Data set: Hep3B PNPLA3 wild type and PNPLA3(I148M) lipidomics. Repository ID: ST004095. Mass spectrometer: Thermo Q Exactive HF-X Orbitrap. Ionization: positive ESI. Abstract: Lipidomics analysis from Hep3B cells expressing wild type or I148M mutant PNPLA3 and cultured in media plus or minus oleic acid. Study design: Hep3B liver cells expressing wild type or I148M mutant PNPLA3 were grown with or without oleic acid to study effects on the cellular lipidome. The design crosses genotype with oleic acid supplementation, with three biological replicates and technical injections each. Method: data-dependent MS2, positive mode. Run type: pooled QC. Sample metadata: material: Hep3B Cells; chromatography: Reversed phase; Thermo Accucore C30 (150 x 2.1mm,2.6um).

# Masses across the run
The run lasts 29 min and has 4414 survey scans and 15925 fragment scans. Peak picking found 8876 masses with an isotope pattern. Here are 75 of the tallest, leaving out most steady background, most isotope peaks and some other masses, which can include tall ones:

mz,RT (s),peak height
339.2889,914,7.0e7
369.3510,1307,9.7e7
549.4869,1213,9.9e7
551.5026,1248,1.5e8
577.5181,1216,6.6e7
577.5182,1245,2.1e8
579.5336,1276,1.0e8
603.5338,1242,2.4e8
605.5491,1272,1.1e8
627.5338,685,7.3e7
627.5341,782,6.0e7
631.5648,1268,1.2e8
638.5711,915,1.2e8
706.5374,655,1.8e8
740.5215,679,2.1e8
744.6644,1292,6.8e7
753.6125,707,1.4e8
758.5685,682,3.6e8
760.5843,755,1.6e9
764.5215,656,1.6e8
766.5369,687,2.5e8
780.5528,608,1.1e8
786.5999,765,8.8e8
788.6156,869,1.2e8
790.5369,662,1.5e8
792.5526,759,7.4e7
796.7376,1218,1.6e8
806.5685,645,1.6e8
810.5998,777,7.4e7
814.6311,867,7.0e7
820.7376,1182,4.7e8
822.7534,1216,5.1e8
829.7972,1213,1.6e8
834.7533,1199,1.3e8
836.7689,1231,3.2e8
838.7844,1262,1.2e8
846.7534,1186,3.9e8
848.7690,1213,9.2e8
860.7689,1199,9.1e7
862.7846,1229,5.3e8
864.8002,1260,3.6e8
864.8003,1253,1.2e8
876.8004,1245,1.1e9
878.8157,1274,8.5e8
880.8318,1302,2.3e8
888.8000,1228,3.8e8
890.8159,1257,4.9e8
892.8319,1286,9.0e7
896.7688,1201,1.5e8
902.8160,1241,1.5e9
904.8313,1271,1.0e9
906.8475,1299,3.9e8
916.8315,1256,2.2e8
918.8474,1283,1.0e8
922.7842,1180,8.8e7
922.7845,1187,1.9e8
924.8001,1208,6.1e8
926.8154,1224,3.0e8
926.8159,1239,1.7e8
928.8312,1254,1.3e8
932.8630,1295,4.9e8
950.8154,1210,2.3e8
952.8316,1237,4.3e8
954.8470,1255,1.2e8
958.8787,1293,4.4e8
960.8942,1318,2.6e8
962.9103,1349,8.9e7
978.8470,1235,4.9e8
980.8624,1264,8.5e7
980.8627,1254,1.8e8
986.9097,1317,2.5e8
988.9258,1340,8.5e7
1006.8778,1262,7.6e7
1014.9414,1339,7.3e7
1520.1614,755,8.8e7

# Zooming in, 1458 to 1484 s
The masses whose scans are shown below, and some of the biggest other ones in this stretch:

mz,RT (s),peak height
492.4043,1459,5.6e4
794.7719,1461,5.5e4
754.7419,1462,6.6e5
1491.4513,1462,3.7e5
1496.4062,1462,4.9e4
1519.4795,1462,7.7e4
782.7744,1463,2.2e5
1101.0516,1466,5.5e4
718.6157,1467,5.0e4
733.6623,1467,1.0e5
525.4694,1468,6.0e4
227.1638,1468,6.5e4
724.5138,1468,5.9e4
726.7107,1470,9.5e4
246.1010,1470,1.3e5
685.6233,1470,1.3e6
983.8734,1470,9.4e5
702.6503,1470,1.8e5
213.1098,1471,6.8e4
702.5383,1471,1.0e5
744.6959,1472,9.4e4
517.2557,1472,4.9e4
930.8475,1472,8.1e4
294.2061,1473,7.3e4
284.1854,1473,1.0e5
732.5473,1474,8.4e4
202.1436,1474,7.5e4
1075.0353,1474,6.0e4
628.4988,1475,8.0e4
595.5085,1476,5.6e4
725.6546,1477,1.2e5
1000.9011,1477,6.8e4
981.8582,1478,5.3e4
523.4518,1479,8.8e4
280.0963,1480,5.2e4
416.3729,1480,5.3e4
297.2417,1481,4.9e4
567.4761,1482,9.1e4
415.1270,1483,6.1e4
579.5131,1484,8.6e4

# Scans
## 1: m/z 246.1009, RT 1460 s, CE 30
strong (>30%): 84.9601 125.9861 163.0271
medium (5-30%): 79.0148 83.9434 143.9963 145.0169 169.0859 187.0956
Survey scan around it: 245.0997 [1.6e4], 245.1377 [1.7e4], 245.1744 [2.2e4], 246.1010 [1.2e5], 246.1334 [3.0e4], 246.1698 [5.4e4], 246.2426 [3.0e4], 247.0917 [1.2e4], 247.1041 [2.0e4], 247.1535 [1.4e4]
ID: Probably not a sample metabolite as such: calcium adduct ion, CaC9H20NO4+. (p = 0.51)

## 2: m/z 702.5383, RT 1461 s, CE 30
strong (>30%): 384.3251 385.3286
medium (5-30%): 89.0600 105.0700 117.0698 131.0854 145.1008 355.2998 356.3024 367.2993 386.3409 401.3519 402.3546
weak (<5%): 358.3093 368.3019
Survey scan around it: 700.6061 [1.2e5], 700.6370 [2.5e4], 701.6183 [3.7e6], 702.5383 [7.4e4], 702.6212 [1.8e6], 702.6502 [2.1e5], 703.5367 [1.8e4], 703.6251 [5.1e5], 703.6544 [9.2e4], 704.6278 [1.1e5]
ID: No annotation. The spectrum may be mixed.

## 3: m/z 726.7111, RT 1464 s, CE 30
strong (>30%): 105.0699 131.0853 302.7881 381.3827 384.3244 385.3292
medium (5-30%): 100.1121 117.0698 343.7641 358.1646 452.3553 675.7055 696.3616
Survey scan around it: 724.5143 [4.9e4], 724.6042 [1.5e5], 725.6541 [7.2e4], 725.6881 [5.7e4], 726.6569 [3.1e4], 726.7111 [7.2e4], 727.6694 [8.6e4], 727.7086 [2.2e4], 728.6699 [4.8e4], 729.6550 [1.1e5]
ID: No annotation.

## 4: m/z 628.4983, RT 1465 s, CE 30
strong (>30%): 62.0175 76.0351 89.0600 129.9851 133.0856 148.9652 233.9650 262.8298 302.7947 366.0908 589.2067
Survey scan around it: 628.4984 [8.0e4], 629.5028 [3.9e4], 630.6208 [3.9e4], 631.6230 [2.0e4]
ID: Best ion formula, uncertain: C32H70NO10+. Much of the strong signal is not assigned to this ion.

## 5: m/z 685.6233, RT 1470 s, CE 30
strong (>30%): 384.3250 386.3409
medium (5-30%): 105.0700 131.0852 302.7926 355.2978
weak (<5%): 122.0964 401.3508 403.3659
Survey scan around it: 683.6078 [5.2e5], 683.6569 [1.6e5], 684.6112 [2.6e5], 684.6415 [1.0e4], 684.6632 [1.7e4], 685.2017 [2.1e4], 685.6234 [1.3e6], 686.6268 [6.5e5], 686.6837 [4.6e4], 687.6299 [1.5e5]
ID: Best ion formula, uncertain: C44H81N2O3+.

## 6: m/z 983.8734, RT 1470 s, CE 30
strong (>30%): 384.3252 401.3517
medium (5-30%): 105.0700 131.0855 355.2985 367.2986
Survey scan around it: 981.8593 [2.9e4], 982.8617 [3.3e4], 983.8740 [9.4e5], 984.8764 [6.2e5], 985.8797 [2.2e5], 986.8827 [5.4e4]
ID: No confident match or formula.

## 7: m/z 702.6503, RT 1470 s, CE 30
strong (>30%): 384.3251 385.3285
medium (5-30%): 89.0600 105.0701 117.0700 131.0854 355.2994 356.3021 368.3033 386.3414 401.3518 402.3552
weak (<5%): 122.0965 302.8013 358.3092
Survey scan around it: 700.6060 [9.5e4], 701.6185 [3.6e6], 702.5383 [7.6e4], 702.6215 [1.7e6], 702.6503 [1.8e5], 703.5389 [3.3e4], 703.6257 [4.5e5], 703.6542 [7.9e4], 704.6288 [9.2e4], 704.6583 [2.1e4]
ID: No confident match or formula. The spectrum may be mixed.

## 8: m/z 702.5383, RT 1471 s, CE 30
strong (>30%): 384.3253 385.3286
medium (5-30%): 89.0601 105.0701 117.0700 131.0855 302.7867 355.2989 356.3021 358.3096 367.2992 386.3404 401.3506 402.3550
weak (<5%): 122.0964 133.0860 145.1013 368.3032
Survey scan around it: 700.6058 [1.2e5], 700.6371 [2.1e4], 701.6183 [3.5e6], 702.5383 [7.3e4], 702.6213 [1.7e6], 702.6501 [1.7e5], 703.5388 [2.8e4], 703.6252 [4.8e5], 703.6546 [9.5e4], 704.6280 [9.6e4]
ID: No annotation. The spectrum may be mixed.

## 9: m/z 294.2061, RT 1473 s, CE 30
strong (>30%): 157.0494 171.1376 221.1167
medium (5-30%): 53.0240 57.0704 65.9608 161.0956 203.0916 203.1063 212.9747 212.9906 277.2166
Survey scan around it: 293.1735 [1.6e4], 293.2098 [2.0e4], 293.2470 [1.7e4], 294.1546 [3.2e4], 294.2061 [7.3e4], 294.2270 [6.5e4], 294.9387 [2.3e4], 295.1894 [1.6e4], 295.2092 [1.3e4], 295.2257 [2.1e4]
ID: Best ion formula, uncertain: C17H28NO3+. The call may need more than this one scan. Much of the strong signal is not assigned to this ion. The spectrum may be mixed.

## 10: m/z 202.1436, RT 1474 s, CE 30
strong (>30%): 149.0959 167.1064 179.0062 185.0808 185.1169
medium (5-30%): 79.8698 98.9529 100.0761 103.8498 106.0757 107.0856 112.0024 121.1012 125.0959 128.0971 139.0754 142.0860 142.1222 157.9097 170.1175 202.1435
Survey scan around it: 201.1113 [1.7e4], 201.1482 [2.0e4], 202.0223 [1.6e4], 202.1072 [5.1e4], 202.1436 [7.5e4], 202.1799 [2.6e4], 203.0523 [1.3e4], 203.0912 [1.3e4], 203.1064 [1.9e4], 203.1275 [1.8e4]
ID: The ion is C10H20NO3+. (p = 0.98).
Fragment ions:
- 202.1435 = precursor
- 185.1169 = C10H17O3+ loss of NH3
- 170.1175 = C9H16NO2+ loss of CH4O
- 167.1064 = C10H15O2+ loss of H2O + NH3
- 149.0959 = C10H13O+ loss of 2 H2O + NH3
- 139.0754 = C8H11O2+
- 125.0959 = C8H13O+ loss of C2H7NO2
- 121.1012 = C9H13+
- 107.0856 = C8H11+

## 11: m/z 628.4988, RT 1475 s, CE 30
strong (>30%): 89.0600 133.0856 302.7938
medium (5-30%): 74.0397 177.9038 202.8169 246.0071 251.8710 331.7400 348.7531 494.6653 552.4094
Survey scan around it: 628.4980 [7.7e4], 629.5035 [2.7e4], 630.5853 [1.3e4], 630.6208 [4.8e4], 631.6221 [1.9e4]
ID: Best ion formula, uncertain: C32H70NO10+. Much of the strong signal is not assigned to this ion.

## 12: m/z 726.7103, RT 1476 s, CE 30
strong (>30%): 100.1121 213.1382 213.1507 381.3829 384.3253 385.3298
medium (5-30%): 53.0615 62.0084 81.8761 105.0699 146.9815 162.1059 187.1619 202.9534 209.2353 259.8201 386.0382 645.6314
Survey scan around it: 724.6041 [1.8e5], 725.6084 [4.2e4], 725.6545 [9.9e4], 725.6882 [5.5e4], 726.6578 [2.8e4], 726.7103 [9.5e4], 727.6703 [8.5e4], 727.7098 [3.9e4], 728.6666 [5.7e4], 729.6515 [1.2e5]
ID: Unassigned.

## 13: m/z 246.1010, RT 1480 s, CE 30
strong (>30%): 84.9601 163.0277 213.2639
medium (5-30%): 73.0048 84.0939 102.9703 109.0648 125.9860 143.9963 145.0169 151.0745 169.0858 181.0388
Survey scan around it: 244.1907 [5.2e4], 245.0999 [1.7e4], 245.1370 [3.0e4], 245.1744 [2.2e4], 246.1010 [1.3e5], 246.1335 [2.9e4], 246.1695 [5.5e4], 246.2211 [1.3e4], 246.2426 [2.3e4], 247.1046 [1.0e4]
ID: Probably not a sample metabolite as such: calcium adduct ion, CaC9H20NO4+. (p = 0.51)

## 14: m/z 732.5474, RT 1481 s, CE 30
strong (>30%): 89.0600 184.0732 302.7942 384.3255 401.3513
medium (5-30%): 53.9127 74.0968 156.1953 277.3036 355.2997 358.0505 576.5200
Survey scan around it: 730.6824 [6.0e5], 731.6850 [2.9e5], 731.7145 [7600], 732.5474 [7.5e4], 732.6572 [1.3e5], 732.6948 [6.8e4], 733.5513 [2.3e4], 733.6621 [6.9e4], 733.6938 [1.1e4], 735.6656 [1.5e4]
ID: Unknown. The spectrum may be mixed.

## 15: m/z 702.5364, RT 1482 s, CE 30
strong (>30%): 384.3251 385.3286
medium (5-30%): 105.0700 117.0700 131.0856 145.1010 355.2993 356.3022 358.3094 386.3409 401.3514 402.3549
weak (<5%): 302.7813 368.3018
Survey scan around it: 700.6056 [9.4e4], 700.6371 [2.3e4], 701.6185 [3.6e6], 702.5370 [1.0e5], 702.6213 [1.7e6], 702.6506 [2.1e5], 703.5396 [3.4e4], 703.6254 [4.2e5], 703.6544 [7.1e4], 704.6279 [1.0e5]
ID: No confident match or formula. The spectrum may be mixed.

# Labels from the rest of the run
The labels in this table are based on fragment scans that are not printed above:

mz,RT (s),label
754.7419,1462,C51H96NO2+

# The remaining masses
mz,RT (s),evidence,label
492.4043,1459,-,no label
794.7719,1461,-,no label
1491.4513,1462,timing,probably [2M+NH4]+ of the molecule that gives 754.7419 (C51H92O2)
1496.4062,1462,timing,probably [2M+Na]+ of the molecule that gives 754.7419 (C51H92O2)
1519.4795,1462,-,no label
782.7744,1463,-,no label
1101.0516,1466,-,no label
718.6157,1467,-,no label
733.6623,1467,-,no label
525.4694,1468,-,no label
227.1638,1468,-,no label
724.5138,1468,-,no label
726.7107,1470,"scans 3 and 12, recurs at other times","no label (perhaps background, or a peak's tail)"
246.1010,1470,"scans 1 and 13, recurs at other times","probably a calcium adduct ion (perhaps background, or a peak's tail)"
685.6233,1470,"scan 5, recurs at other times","tentatively C44H81N2O3+ (perhaps background, or a peak's tail)"
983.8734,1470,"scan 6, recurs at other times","no label (perhaps background, or a peak's tail)"
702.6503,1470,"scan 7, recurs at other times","no label (perhaps background, or a peak's tail)"
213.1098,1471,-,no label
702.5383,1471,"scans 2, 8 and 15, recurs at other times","no label (perhaps background, or a peak's tail)"
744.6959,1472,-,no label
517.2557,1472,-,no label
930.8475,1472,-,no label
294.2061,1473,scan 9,tentatively C17H28NO3+ (the spectrum may be mixed)
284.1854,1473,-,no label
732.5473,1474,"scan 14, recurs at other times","no label (perhaps background, or a peak's tail)"
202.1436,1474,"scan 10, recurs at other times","C10H20NO3+ (perhaps background, or a peak's tail)"
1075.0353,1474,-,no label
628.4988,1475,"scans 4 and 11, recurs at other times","tentatively C32H70NO10+ (the spectrum may be mixed) (perhaps background, or a peak's tail)"
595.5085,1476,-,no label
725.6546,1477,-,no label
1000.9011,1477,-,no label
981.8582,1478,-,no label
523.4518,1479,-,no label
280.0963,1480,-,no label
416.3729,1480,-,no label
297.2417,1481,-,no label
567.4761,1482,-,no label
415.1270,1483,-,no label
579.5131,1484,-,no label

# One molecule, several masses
- At 1462 s, 3 masses probably come from one molecule, C51H92O2: 754.7419 [M+NH4]+, 1496.4062 [2M+Na]+ and 1491.4513 [2M+NH4]+.